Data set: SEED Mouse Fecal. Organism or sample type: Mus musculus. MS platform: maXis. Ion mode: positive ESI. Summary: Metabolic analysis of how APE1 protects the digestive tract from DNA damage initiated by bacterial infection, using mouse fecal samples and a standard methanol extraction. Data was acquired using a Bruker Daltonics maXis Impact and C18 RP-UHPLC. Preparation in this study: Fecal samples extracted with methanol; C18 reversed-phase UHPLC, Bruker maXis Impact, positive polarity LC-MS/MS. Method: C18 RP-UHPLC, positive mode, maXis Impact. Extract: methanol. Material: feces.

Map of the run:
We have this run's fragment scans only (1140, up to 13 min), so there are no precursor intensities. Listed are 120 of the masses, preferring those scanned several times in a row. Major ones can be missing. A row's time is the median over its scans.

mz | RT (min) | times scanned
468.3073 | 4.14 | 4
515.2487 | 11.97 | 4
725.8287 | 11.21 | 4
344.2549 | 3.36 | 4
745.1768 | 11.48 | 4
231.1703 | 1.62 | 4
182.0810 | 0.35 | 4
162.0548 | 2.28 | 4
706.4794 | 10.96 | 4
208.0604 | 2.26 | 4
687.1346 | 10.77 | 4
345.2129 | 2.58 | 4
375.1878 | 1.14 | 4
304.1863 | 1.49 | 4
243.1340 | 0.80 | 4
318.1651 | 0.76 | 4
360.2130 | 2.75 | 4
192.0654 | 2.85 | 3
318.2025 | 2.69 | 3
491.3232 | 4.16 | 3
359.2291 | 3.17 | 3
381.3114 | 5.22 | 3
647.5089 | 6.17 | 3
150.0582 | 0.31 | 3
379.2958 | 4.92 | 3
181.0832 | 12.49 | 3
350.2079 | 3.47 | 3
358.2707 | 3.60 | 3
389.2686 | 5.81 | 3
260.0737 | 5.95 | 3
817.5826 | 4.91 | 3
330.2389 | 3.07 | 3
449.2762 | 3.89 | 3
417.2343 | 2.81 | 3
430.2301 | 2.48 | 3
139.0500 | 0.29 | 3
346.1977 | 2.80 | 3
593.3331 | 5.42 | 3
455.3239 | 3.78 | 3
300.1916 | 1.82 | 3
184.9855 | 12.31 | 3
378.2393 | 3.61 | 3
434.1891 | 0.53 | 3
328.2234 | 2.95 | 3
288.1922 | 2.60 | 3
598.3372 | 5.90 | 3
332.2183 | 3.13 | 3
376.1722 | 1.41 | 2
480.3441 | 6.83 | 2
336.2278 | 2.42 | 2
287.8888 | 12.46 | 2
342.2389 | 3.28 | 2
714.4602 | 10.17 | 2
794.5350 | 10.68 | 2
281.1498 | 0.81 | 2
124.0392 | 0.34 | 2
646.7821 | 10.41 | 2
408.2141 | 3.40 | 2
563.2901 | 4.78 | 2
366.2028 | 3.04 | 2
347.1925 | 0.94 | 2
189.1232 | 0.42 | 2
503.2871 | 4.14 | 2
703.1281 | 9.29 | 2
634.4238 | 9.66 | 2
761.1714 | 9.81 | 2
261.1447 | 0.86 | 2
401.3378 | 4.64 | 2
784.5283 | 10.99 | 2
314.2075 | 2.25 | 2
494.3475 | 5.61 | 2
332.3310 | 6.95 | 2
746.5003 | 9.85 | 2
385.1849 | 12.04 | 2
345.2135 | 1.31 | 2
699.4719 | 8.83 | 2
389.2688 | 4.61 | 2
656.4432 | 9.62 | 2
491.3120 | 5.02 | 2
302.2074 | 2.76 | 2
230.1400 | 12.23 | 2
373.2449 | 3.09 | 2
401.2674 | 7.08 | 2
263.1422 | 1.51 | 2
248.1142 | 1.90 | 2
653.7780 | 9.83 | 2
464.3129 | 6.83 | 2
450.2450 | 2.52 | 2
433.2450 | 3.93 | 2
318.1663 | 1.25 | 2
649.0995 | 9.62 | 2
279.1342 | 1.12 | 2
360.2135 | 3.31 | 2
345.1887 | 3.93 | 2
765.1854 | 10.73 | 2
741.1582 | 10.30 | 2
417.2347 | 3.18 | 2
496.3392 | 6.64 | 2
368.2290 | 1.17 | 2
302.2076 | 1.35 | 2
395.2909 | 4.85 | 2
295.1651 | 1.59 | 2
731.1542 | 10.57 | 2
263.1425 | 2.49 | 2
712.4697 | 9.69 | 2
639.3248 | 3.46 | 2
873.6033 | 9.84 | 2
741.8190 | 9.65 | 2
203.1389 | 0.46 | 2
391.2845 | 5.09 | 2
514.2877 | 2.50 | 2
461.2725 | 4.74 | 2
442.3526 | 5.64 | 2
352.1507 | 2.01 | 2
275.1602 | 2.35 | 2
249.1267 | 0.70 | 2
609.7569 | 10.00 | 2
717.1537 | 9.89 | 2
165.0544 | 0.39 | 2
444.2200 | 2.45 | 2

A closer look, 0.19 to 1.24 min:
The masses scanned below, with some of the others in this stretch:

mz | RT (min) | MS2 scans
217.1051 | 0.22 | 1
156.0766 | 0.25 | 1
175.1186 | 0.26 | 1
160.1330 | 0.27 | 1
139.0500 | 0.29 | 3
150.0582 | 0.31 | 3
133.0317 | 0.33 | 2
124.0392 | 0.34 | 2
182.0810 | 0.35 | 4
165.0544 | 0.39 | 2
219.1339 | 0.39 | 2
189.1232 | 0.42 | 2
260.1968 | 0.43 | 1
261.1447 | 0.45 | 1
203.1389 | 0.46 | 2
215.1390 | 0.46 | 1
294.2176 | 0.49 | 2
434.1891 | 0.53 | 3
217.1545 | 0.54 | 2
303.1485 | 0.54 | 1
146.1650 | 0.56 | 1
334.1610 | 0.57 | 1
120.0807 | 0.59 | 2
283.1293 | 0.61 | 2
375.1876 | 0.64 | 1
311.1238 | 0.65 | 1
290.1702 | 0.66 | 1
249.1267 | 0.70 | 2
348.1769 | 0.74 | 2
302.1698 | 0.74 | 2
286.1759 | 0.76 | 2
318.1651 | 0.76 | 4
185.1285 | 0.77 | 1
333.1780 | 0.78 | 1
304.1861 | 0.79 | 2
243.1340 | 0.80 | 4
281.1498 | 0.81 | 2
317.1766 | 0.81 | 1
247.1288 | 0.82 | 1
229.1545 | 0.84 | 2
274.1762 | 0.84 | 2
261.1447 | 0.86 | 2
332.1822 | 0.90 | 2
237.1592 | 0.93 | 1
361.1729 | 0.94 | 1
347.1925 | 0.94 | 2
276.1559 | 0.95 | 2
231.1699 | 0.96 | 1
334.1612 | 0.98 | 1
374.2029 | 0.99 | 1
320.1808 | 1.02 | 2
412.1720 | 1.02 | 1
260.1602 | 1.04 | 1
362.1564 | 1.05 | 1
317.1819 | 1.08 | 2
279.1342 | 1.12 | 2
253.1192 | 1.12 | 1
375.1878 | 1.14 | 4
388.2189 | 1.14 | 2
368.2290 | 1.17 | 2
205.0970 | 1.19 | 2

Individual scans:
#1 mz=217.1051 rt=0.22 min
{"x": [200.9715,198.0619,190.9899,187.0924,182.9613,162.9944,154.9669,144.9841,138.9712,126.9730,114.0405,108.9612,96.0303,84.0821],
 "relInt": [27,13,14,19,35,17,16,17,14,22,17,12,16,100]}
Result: No annotation.

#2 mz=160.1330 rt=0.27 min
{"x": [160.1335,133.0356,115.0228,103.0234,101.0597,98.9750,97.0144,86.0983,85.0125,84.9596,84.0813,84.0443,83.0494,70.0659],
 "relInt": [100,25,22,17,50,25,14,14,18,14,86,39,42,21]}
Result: Composition C8H18NO2+; not identified further. (p = 0.99).
Annotated peaks: 160.1335 C8H18NO2+ (precursor) | 101.0597 C5H9O2+ (loss of C3H9N) | 84.0813 C5H10N+ (loss of C3H8O2) | 84.0443 C4H6NO+ | 83.0494 C5H7O+ | 70.0659 C4H8N+ (loss of C4H10O2)

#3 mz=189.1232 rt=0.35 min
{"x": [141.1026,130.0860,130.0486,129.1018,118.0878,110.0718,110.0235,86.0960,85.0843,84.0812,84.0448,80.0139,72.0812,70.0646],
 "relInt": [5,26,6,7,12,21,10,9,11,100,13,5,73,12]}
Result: Ion C8H17N2O3+, likely [M+H]+ of C8H16N2O3; structure open. (p = 0.76).
Annotated peaks: 141.1026 C7H13N2O+ (loss of CH4O2) | 130.0860 C6H12NO2+ (loss of C2H5NO) | 129.1018 C6H13N2O+ (loss of C2H4O2) | 86.0960 C5H12N+ | 84.0812 C5H10N+ | 84.0448 C4H6NO+ | 80.0139 C4H2NO+ | 72.0812 C4H10N+ | 70.0646 C4H8N+
Ranked candidates for C8H16N2O3 [M+H]+: N-alpha-acetyllysine, CC(=O)NC(CCCCN)C(=O)O: 36% | something else: 64%

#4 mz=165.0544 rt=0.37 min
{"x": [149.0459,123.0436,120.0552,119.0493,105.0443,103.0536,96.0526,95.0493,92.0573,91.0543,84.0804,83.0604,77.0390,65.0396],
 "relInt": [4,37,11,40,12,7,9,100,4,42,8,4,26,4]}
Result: Composition C9H9O3+; not identified further. (p = 1.00).
Annotated peaks: 123.0436 C7H7O2+ (loss of C2H2O) | 119.0493 C8H7O+ (loss of CH2O2) | 103.0536 C8H7+ (loss of CH2O3) | 95.0493 C6H7O+ (loss of C3H2O2) | 91.0543 C7H7+ (loss of C2H2O3) | 77.0390 C6H5+ (loss of C3H4O3)

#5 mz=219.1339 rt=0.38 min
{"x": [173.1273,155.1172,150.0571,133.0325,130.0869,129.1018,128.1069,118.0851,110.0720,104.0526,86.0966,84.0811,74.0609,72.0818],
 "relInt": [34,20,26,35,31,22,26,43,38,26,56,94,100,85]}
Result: Ion C9H19N2O4+, likely [M+H]+ of C9H18N2O4; structure open. (p = 0.80).
Annotated peaks: 173.1273 C8H17N2O2+ (loss of CH2O2) | 155.1172 C8H15N2O+ (loss of CH2O2 + H2O) | 130.0869 C6H12NO2+ (loss of C3H7NO2) | 129.1018 C6H13N2O+ (loss of C3H6O3) | 128.1069 C7H14NO+ (loss of C2H5NO3) | 86.0966 C5H12N+ | 84.0811 C5H10N+ | 74.0609 C3H8NO+

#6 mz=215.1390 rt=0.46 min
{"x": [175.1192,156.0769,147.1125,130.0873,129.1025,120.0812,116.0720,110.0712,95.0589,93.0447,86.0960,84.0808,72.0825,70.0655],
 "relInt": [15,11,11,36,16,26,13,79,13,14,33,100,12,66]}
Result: Composition C10H19N2O3+; not identified further. (p = 0.95).
Annotated peaks: 147.1125 C6H15N2O2+ (loss of C4H4O) | 129.1025 C6H13N2O+ (loss of C4H6O2) | 120.0812 C8H10N+ | 93.0447 C5H5N2+ | 86.0960 C5H12N+ | 84.0808 C5H10N+ | 70.0655 C4H8N+

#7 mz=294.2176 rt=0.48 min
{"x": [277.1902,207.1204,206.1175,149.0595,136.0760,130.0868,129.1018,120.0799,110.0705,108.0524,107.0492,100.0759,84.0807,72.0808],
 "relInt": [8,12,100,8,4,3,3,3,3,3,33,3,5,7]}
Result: Ion formula probably C16H28N3O2+. (p = 0.57).
Annotated peaks: 277.1902 C16H25N2O2+ (loss of NH3) | 206.1175 C12H16NO2+ (loss of C4H12N2) | 149.0595 C9H9O2+ | 107.0492 C7H7O+ | 84.0807 C5H10N+ | 72.0808 C4H10N+

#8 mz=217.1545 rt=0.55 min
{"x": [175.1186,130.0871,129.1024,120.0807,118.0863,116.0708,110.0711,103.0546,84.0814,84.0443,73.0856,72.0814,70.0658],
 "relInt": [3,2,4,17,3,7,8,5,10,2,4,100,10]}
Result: Ion C10H21N2O3+, likely [M+H]+ of C10H20N2O3; structure open. (p = 0.97).
Annotated peaks: 120.0807 C8H10N+ | 116.0708 C5H10NO2+ | 103.0546 C8H7+ | 84.0814 C5H10N+ | 72.0814 C4H10N+ | 70.0658 C4H8N+

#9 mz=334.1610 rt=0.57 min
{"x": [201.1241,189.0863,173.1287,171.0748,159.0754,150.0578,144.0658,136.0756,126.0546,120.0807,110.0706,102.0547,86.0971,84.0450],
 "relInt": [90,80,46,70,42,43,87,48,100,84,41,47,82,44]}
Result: [M+H]+ of C13H23N3O7; a weak lead is Ser-Glu-Val, CC(C)C(NC(=O)C(CCC(=O)O)NC(=O)C(N)CO)C(=O)O or something close to it. (p = 0.54).
Annotated peaks: 201.1241 C9H17N2O3+ | 189.0863 C7H13N2O4+ | 173.1287 C8H17N2O2+ | 159.0754 C6H11N2O3+ | 144.0658 C6H10NO3+ | 136.0756 C8H10NO+ | 126.0546 C6H8NO2+ | 120.0807 C8H10N+ | 110.0706 C5H8N3+ | 102.0547 C4H8NO2+ | 86.0971 C5H12N+ | 84.0450 C4H6NO+

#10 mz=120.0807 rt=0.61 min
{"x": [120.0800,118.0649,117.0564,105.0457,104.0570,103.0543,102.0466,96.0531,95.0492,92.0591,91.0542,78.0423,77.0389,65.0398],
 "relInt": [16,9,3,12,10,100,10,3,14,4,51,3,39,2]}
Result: Composition C8H10N+; not identified further. (p = 1.00).
Annotated peaks: 120.0800 C8H10N+ (precursor) | 103.0543 C8H7+ (loss of NH3) | 91.0542 C7H7+ (loss of CH3N) | 77.0389 C6H5+ (loss of C2H5N)

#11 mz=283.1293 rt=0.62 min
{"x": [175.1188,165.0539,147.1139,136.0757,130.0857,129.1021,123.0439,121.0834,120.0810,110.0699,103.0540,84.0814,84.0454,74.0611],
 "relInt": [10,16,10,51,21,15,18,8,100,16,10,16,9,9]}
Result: Ion C13H19N2O5+, likely [M+H]+ of C13H18N2O5; structure open. (p = 0.90). Likely class: Carboxylic acids and derivatives.
Annotated peaks: 165.0539 C9H9O3+ | 136.0757 C8H10NO+ | 130.0857 C6H12NO2+ | 129.1021 C6H13N2O+ | 123.0439 C7H7O2+ | 120.0810 C8H10N+ | 103.0540 C8H7+ | 84.0814 C5H10N+
Ranked candidates for C13H18N2O5 [M+H]+: Thr-Tyr, CC(O)C(N)C(=O)NC(Cc1ccc(O)cc1)C(=O)O: 47% | CC(OC(=O)C(N)Cc1ccc(O)cc1)C(N)C(=O)O: 3% | something else: 50%

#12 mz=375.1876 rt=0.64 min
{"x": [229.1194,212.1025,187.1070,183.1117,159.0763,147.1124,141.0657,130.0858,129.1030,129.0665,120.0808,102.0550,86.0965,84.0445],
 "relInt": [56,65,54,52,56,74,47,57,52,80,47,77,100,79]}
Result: Composition C15H27N4O7+; not identified further. Another ion of the same compound would help confirm this. (p = 0.93).
Annotated peaks: 212.1025 C9H14N3O3+ | 187.1070 C8H15N2O3+ | 183.1117 C9H15N2O2+ | 159.0763 C6H11N2O3+ | 147.1124 C6H15N2O2+ | 141.0657 C6H9N2O2+ | 130.0858 C6H12NO2+ | 129.1030 C6H13N2O+ | 129.0665 C5H9N2O2+ | 120.0808 C8H10N+ | 102.0550 C4H8NO2+ | 86.0965 C5H12N+ | 84.0445 C4H6NO+

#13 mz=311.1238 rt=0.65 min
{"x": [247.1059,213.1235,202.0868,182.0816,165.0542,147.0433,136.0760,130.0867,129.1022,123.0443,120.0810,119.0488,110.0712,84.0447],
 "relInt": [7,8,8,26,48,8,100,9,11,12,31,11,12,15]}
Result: C14H18N2O6, seen as [M+H]+; assigned to Glutamyltyrosine, NC(CCC(=O)NC(Cc1ccc(O)cc1)C(=O)O)C(=O)O. (p = 0.91).
Annotated peaks: 213.1235 C10H17N2O3+ (loss of C4H2O3) | 202.0868 C12H12NO2+ | 182.0816 C9H12NO3+ (*NC(Cc1ccc(O)cc1)C(=O)O) | 165.0542 C9H9O3+ (*C(Cc1ccc(O)cc1)C(=O)O) | 147.0433 C9H7O2+ | 136.0760 C8H10NO+ tyrosine immonium | 130.0867 C6H12NO2+ | 129.1022 C6H13N2O+ | 123.0443 C7H7O2+ | 120.0810 C8H10N+ phenylalanine immonium | 119.0488 C8H7O+ | 84.0447 C4H6NO+
Ranked candidates for C14H18N2O6 [M+H]+: Glutamyltyrosine, NC(CCC(=O)NC(Cc1ccc(O)cc1)C(=O)O)C(=O)O: 91% | something else: 9%

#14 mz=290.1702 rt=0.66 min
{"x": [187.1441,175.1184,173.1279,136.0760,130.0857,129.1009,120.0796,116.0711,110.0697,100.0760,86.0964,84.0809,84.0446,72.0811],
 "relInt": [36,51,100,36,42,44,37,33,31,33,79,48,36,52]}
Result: Low-mass fragments fit 116.0711 C5H10NO2+, 100.0760 C5H10NO+, 86.0964 C5H12N+, 84.0809 C5H10N+, 84.0446 C4H6NO+, 72.0811 C4H10N+. Commonly read as 86.0964 (leucine or isoleucine immonium), 84.0809 (lysine or pipecolate immonium), 84.0446 (glutamate or glutamine fragment), though other structures fit.

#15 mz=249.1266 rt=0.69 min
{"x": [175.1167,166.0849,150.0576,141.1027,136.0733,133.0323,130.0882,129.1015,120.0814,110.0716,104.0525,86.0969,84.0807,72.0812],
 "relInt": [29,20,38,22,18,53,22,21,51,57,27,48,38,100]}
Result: Ion C10H21N2O3S+, likely [M+H]+ of C10H20N2O3S; structure open. (p = 0.94). Likely class: Carboxylic acids and derivatives.
Annotated peaks: 150.0576 C5H12NO2S+ (loss of C5H9NO) | 141.1027 C7H13N2O+ | 133.0323 C5H9O2S+ | 129.1015 C6H13N2O+ | 120.0814 C8H10N+ | 104.0525 C4H10NS+ | 86.0969 C5H12N+ | 84.0807 C5H10N+ | 72.0812 C4H10N+

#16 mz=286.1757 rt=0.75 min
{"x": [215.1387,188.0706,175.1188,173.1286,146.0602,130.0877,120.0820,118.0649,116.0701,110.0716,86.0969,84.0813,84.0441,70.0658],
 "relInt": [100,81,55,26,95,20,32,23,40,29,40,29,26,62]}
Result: Composition C13H24N3O4+; not identified further. Another ion of the same compound would help confirm this. (p = 0.93).
Annotated peaks: 215.1387 C10H19N2O3+ (loss of C3H5NO) | 173.1286 C8H17N2O2+ | 146.0602 C9H8NO+ | 118.0649 C8H8N+ | 116.0701 C5H10NO2+ | 110.0716 C5H8N3+ | 86.0969 C5H12N+ | 84.0813 C5H10N+ | 84.0441 C4H6NO+ | 70.0658 C4H8N+

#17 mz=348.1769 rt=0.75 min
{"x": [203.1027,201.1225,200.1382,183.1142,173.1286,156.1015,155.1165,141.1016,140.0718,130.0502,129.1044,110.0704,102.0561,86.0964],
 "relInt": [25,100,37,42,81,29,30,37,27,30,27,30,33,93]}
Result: Low-mass fragments fit 173.1286 C8H17N2O2+, 130.0502 C5H8NO3+, 86.0964 C5H12N+. Commonly read as 86.0964 (leucine or isoleucine immonium), though other structures fit.

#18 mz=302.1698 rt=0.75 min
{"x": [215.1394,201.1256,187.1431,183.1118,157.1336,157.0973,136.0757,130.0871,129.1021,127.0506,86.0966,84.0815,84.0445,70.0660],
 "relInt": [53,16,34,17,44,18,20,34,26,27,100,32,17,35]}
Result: Ion C13H24N3O5+, likely [M+H]+ of C13H23N3O5; structure open. (p = 0.93).
Annotated peaks: 215.1394 C10H19N2O3+ (loss of C3H5NO2) | 201.1256 C12H15N3+• | 187.1431 C9H19N2O2+ | 183.1118 C9H15N2O2+ | 157.1336 C8H17N2O+ | 157.0973 C7H13N2O2+ | 136.0757 C8H10NO+ | 130.0871 C6H12NO2+ | 129.1021 C6H13N2O+ | 127.0506 C5H7N2O2+ | 86.0966 C5H12N+ | 84.0815 C5H10N+ | 84.0445 C4H6NO+ | 70.0660 C4H8N+

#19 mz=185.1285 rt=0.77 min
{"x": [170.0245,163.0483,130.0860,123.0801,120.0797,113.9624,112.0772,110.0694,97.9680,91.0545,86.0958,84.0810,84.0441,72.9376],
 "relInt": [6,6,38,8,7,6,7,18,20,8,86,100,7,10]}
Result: Composition C9H17N2O2+; not identified further. (p = 0.94).
Annotated peaks: 130.0860 C6H12NO2+ (loss of C3H5N) | 123.0801 C8H11O+ (loss of CH6N2O) | 91.0545 C7H7+ | 86.0958 C5H12N+ (loss of C4H5NO2) | 84.0810 C5H10N+ | 84.0441 C4H6NO+

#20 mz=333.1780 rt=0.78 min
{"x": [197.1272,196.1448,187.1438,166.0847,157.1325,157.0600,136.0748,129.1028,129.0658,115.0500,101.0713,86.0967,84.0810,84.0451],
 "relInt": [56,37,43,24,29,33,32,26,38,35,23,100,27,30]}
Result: Low-mass fragments fit 157.0600 C6H9N2O3+, 129.1028 C6H13N2O+, 129.0658 C5H9N2O2+, 115.0500 C4H7N2O2+, 101.0713 C4H9N2O+, 86.0967 C5H12N+, 84.0810 C5H10N+, 84.0451 C4H6NO+. Commonly read as 86.0967 (leucine or isoleucine immonium), 84.0810 (lysine or pipecolate immonium), 84.0451 (glutamate or glutamine fragment), though other structures fit.

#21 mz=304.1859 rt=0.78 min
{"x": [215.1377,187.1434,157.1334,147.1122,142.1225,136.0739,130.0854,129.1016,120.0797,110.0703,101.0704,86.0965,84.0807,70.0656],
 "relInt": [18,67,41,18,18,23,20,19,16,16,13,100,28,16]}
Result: Ion C13H26N3O5+, likely [M+H]+ of C13H25N3O5; structure open. (p = 0.92).
Annotated peaks: 187.1434 C9H19N2O2+ | 157.1334 C8H17N2O+ | 147.1122 C6H15N2O2+ | 142.1225 C8H16NO+ | 130.0854 C6H12NO2+ | 129.1016 C6H13N2O+ | 120.0797 C8H10N+ | 110.0703 C5H8N3+ | 101.0704 C4H9N2O+ | 86.0965 C5H12N+ | 84.0807 C5H10N+ | 70.0656 C4H8N+
Ranked candidates for C13H25N3O5 [M+H]+: Ile-Ala-Thr, CCC(C)C(N)C(=O)NC(C)C(=O)NC(C(=O)O)C(C)O: 22% | Leu-Ala-Thr, CC(C)CC(N)C(=O)NC(C)C(=O)NC(C(=O)O)C(C)O: 6% | something else: 72%

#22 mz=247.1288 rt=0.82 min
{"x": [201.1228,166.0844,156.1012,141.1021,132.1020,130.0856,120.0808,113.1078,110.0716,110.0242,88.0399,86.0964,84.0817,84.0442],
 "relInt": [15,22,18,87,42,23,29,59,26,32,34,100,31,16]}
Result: C10H18N2O5, [M+H]+: aspartylleucine or an isomer (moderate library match). CC(C)CC(NC(=O)C(N)CC(=O)O)C(=O)O.
Annotated peaks: 201.1228 C9H17N2O3+ (loss of CH2O2) | 156.1012 C8H14NO2+ (loss of C2H5NO3) | 141.1021 C7H13N2O+ | 132.1020 C6H14NO2+ | 120.0808 C8H10N+ | 113.1078 C6H13N2+ | 110.0242 C5H4NO2+ | 88.0399 C3H6NO2+ | 86.0964 C5H12N+ | 84.0442 C4H6NO+

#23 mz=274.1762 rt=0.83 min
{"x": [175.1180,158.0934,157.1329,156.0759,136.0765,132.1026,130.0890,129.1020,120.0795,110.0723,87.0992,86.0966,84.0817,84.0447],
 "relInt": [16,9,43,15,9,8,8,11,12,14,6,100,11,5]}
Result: Ion C12H24N3O4+, likely [M+H]+ of C12H23N3O4; structure open. (p = 0.94). Likely class: Polypeptides.
Annotated peaks: 157.1329 C8H17N2O+ | 156.0759 C6H10N3O2+ | 136.0765 C8H10NO+ | 132.1026 C6H14NO2+ | 129.1020 C6H13N2O+ | 86.0966 C5H12N+ | 84.0817 C5H10N+ | 84.0447 C4H6NO+
Ranked candidates for C12H23N3O4 [M+H]+: Ile-Ala-Ala, CCC(C)C(N)C(=O)NC(C)C(=O)NC(C)C(=O)O: 15% | Leu-Ala-Ala, CC(C)CC(N)C(=O)NC(C)C(=O)NC(C)C(=O)O: 11% | something else: 74%

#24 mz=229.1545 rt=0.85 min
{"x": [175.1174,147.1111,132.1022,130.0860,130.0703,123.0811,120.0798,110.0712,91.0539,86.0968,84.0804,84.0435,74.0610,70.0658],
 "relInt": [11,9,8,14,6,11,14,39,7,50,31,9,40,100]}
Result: Ion C11H21N2O3+, likely [M+H]+ of C11H20N2O3; structure open. (p = 0.81). Likely class: Carboxylic acids and derivatives.
Annotated peaks: 132.1022 C6H14NO2+ (loss of C5H7NO) | 130.0860 C6H12NO2+ (loss of C5H9NO) | 123.0811 C8H11O+ | 120.0798 C8H10N+ | 91.0539 C7H7+ | 86.0968 C5H12N+ | 84.0804 C5H10N+ | 84.0435 C4H6NO+ | 70.0658 C4H8N+

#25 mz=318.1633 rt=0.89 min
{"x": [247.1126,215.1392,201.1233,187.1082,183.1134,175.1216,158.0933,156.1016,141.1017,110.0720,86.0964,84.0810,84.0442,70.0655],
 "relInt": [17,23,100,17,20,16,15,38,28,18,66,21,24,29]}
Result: Low-mass fragments fit 86.0964 C5H12N+, 84.0810 C5H10N+, 84.0442 C4H6NO+, 70.0655 C4H8N+. Commonly read as 86.0964 (leucine or isoleucine immonium), 84.0810 (lysine or pipecolate immonium), 84.0442 (glutamate or glutamine fragment), though other structures fit.

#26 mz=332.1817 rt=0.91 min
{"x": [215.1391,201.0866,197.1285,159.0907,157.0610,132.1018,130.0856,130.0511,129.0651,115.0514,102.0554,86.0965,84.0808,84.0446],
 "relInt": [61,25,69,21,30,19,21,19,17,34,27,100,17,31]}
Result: Ion formula probably C14H26N3O6+. (p = 0.77).
Annotated peaks: 215.1391 C10H19N2O3+ | 201.0866 C8H13N2O4+ | 197.1285 C10H17N2O2+ | 159.0907 C10H11N2+ | 157.0610 C6H9N2O3+ | 132.1018 C6H14NO2+ | 130.0856 C6H12NO2+ | 129.0651 C5H9N2O2+ | 102.0554 C4H8NO2+ | 86.0965 C5H12N+ | 84.0808 C5H10N+ | 84.0446 C4H6NO+
Ranked candidates for C14H25N3O6 [M+H]+: Ile-Glu-Ala, CCC(C)C(N)C(=O)NC(CCC(=O)O)C(=O)NC(C)C(=O)O: 11% | Glu-Ile-Ala, CCC(C)C(NC(=O)C(N)CCC(=O)O)C(=O)NC(C)C(=O)O: 4% | something else: 85%

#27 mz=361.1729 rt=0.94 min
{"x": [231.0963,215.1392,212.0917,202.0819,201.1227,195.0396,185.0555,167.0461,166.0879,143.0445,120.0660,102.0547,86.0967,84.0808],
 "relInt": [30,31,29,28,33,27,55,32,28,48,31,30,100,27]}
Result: Low-mass fragments fit 143.0445 C5H7N2O3+, 120.0660 C4H10NO3+, 102.0547 C4H8NO2+, 86.0967 C5H12N+, 84.0808 C5H10N+. Commonly read as 84.0808 (lysine or pipecolate immonium), though other structures fit.

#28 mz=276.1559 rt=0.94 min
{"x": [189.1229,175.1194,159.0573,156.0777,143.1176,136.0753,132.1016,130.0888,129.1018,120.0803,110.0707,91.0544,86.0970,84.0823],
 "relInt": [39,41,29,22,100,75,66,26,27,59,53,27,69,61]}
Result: Ion C11H22N3O5+, likely [M+H]+ of C11H21N3O5; structure open. (p = 0.93).
Annotated peaks: 189.1229 C8H17N2O3+ (loss of C3H5NO2) | 143.1176 C7H15N2O+ | 136.0753 C8H10NO+ | 132.1016 C6H14NO2+ | 129.1018 C6H13N2O+ | 120.0803 C8H10N+ | 110.0707 C5H8N3+ | 91.0544 C7H7+ | 86.0970 C5H12N+
Ranked candidates for C11H21N3O5 [M+H]+: Ser-Gly-Ile, CCC(C)C(NC(=O)CNC(=O)C(N)CO)C(=O)O: 11% | Ser-Gly-Leu, CC(C)CC(NC(=O)CNC(=O)C(N)CO)C(=O)O: 8% | something else: 81%

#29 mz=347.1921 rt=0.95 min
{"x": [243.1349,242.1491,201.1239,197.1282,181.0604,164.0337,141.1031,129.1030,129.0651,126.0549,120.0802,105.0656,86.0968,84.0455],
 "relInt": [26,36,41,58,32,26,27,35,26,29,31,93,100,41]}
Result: Ion formula probably C14H27N4O6+. (p = 0.79).
Annotated peaks: 243.1349 C11H19N2O4+ | 242.1491 C11H20N3O3+ | 201.1239 C9H17N2O3+ | 197.1282 C10H17N2O2+ | 181.0604 C8H9N2O3+ | 164.0337 C8H6NO3+ | 129.1030 C6H13N2O+ | 129.0651 C5H9N2O2+ | 126.0549 C6H8NO2+ | 120.0802 C8H10N+ | 105.0656 C3H9N2O2+ | 86.0968 C5H12N+
Ranked candidates for C14H26N4O6 [M+H]+: CC(C)CC(NC(=O)CCC(N)C(=O)O)C(=O)NC(CN)C(=O)O: 5% | Leu-Gln-Ser, CC(C)CC(N)C(=O)NC(CCC(N)=O)C(=O)NC(CO)C(=O)O: 3% | Ile-Gln-Ser, CCC(C)C(N)C(=O)NC(CCC(N)=O)C(=O)NC(CO)C(=O)O: 3% | something else: 89%

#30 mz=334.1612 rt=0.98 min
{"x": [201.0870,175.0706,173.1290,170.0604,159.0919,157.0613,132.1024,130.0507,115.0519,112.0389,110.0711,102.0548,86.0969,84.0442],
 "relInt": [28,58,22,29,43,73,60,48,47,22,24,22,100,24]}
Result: Ion C13H24N3O7+, likely [M+H]+ of C13H23N3O7; structure open. (p = 0.96).
Annotated peaks: 201.0870 C8H13N2O4+ | 175.0706 C6H11N2O4+ | 173.1290 C8H17N2O2+ | 170.0604 C11H8NO+ | 159.0919 C10H11N2+ | 157.0613 C6H9N2O3+ | 132.1024 C6H14NO2+ | 130.0507 C5H8NO3+ | 112.0389 C5H6NO2+ | 110.0711 C5H8N3+ | 102.0548 C4H8NO2+ | 86.0969 C5H12N+ | 84.0442 C4H6NO+
Ranked candidates for C13H23N3O7 [M+H]+: Ser-Asp-Leu, CC(C)CC(NC(=O)C(CC(=O)O)NC(=O)C(N)CO)C(=O)O: 8% | Ser-Asp-Ile, CCC(C)C(NC(=O)C(CC(=O)O)NC(=O)C(N)CO)C(=O)O: 4% | something else: 88%

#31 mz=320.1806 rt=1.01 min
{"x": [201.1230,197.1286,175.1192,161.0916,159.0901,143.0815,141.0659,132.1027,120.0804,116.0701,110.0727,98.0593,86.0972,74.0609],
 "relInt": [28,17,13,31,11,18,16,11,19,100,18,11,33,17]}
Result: Ion C13H26N3O6+, likely [M+H]+ of C13H25N3O6; structure open. (p = 0.89).
Annotated peaks: 201.1230 C9H17N2O3+ | 197.1286 C10H17N2O2+ | 161.0916 C6H13N2O3+ | 143.0815 C6H11N2O2+ | 141.0659 C6H9N2O2+ | 132.1027 C6H14NO2+ | 120.0804 C8H10N+ | 116.0701 C5H10NO2+ | 98.0593 C5H8NO+ | 86.0972 C5H12N+ | 74.0609 C3H8NO+
Ranked candidates for C13H25N3O6 [M+H]+: Ser-Thr-Ile, CCC(C)C(NC(=O)C(NC(=O)C(N)CO)C(C)O)C(=O)O: 14% | Ser-Thr-Leu, CC(C)CC(NC(=O)C(NC(=O)C(N)CO)C(C)O)C(=O)O: 10% | something else: 76%

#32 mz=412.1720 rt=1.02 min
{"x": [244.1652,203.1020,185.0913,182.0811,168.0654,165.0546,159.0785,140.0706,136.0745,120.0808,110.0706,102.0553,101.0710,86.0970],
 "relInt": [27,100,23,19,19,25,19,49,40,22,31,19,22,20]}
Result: Candidate ion formulas, none certain: C19H22N7O4+ 0.09. Low-mass fragments fit 168.0654 C8H10NO3+, 140.0706 C7H10NO2+, 120.0808 C8H10N+, 110.0706 C5H8N3+, 102.0553 C4H8NO2+, 101.0710 C4H9N2O+, 86.0970 C5H12N+. Commonly read as 120.0808 (phenylalanine immonium), 110.0706 (histidine immonium), though other structures fit.

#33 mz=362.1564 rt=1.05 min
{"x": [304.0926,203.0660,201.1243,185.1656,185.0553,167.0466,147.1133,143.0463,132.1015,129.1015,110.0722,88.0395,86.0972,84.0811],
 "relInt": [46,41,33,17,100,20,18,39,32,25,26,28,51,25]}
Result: Ion formula probably C14H24N3O8+. (p = 0.61).
Annotated peaks: 203.0660 C7H11N2O5+ | 185.1656 C10H21N2O+ | 185.0553 C7H9N2O4+ | 147.1133 C6H15N2O2+ | 132.1015 C6H14NO2+ | 129.1015 C6H13N2O+ | 88.0395 C3H6NO2+ | 86.0972 C5H12N+ | 84.0811 C5H10N+
Ranked candidates for C14H23N3O8 [M+H]+: Asp-Asp-Leu, CC(C)CC(NC(=O)C(CC(=O)O)NC(=O)C(N)CC(=O)O)C(=O)O: 34% | Asp-Asp-Ile, CCC(C)C(NC(=O)C(CC(=O)O)NC(=O)C(N)CC(=O)O)C(=O)O: 10% | something else: 56%

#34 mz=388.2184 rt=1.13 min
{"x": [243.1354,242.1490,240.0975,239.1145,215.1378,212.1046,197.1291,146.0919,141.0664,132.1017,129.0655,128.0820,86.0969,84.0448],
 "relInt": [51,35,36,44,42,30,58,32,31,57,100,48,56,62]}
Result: Ion C16H30N5O6+, likely [M+H]+ of C16H29N5O6; structure open. (p = 0.96).
Annotated peaks: 243.1354 C14H17N3O+• | 242.1490 C11H20N3O3+ | 240.0975 C10H14N3O4+ | 239.1145 C10H15N4O3+ | 197.1291 C10H17N2O2+ | 146.0919 C5H12N3O2+ | 141.0664 C6H9N2O2+ | 132.1017 C6H14NO2+ | 129.0655 C5H9N2O2+ | 128.0820 C5H10N3O+ | 86.0969 C5H12N+ | 84.0448 C4H6NO+
Ranked candidates for C16H29N5O6 [M+H]+: Gln-Gln-Leu, CC(C)CC(NC(=O)C(CCC(N)=O)NC(=O)C(N)CCC(N)=O)C(=O)O: 7% | CC(C)CC(NC(=O)C(N)CCC(=O)NC(=O)C(N)CCC(N)=O)C(=O)O (in silico): 5% | Gln-Gln-Ile, CCC(C)C(NC(=O)C(CCC(N)=O)NC(=O)C(N)CCC(N)=O)C(=O)O: 4% | something else: 84%

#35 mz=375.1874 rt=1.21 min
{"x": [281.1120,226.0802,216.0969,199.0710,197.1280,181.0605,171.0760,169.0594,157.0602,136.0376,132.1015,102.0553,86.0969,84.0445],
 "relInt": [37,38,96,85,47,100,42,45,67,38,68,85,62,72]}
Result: Ion C15H27N4O7+, likely [M+H]+ of C15H26N4O7; structure open. (p = 0.97).
Annotated peaks: 281.1120 C13H17N2O5+ | 216.0969 C8H14N3O4+ | 199.0710 C8H11N2O4+ | 197.1280 C10H17N2O2+ | 181.0605 C8H9N2O3+ | 171.0760 C7H11N2O3+ | 157.0602 C6H9N2O3+ | 136.0376 C5H4N4O+• | 132.1015 C6H14NO2+ | 102.0553 C4H8NO2+ | 86.0969 C5H12N+ | 84.0445 C4H6NO+
Ranked candidates for C15H26N4O7 [M+H]+: Asn-Glu-Leu, CC(C)CC(NC(=O)C(CCC(=O)O)NC(=O)C(N)CC(N)=O)C(=O)O: 13% | Asn-Glu-Ile, CCC(C)C(NC(=O)C(CCC(=O)O)NC(=O)C(N)CC(N)=O)C(=O)O: 9% | something else: 78%

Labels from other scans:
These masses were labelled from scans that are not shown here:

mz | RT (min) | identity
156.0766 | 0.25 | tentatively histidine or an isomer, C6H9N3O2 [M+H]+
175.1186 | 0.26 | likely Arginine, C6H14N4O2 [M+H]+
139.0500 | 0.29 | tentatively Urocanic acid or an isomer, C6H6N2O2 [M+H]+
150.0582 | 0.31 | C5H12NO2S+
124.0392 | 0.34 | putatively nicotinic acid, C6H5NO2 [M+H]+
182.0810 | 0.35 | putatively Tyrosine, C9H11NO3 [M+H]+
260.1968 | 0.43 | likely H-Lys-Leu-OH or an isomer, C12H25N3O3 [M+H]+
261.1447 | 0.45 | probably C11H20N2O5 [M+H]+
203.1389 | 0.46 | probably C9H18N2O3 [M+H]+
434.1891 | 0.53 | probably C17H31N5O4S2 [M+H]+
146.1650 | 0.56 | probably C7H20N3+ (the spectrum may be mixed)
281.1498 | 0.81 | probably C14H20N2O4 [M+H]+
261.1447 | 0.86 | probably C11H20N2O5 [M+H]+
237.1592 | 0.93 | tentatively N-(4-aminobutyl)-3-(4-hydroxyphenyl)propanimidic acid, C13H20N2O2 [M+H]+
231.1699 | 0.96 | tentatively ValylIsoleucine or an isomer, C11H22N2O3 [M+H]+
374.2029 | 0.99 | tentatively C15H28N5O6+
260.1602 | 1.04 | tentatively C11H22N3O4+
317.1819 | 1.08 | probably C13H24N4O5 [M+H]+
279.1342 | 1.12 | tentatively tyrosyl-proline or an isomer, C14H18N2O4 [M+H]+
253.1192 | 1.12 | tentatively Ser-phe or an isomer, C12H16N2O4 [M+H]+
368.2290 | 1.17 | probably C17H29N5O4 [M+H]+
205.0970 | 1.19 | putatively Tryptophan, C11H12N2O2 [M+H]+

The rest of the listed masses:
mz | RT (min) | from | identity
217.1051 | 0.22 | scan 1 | unlabelled
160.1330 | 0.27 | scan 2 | C8H18NO2+
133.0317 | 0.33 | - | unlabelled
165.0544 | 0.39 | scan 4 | C9H9O3+
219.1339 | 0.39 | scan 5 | probably C9H18N2O4 [M+H]+
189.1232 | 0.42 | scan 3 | probably C8H16N2O3 [M+H]+
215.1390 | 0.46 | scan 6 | C10H19N2O3+
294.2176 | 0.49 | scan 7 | tentatively C16H28N3O2+
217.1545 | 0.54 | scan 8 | probably C10H20N2O3 [M+H]+
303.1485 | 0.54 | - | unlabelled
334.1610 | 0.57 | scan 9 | tentatively Ser-Glu-Val or an isomer, C13H23N3O7 [M+H]+
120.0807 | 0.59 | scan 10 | C8H10N+
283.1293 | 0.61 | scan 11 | probably C13H18N2O5 [M+H]+
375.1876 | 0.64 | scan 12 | probably C15H27N4O7+
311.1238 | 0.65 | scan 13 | Glutamyltyrosine, C14H18N2O6 [M+H]+
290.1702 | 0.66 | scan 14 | unlabelled
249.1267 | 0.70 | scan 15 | probably C10H20N2O3S [M+H]+
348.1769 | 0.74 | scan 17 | unlabelled
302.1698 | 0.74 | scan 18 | probably C13H23N3O5 [M+H]+
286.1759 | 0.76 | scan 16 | probably C13H24N3O4+
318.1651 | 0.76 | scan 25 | unlabelled
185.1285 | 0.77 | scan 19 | C9H17N2O2+
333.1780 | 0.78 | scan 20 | unlabelled
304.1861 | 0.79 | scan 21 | probably C13H25N3O5 [M+H]+
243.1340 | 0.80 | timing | probably [M+H-H2O]+ of the molecule that gives 261.1447 (C11H20N2O5)
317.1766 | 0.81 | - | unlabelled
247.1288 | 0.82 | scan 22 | tentatively aspartylleucine or an isomer, C10H18N2O5 [M+H]+
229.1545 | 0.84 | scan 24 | probably C11H20N2O3 [M+H]+
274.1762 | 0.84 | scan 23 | probably C12H23N3O4 [M+H]+
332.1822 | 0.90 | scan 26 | tentatively C14H26N3O6+
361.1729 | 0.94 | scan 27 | unlabelled
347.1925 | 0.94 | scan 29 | tentatively C14H27N4O6+
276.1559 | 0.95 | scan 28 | probably C11H21N3O5 [M+H]+
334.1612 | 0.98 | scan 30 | probably C13H23N3O7 [M+H]+
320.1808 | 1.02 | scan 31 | probably C13H25N3O6 [M+H]+
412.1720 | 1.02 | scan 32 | unlabelled
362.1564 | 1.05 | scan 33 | tentatively C14H24N3O8+
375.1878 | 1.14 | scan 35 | probably C15H26N4O7 [M+H]+
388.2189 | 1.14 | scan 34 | probably C16H29N5O6 [M+H]+

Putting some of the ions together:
- At 0.86 min, 2 masses probably come from one molecule, C11H20N2O5: 261.1447 [M+H]+ and 243.1340 [M+H-H2O]+.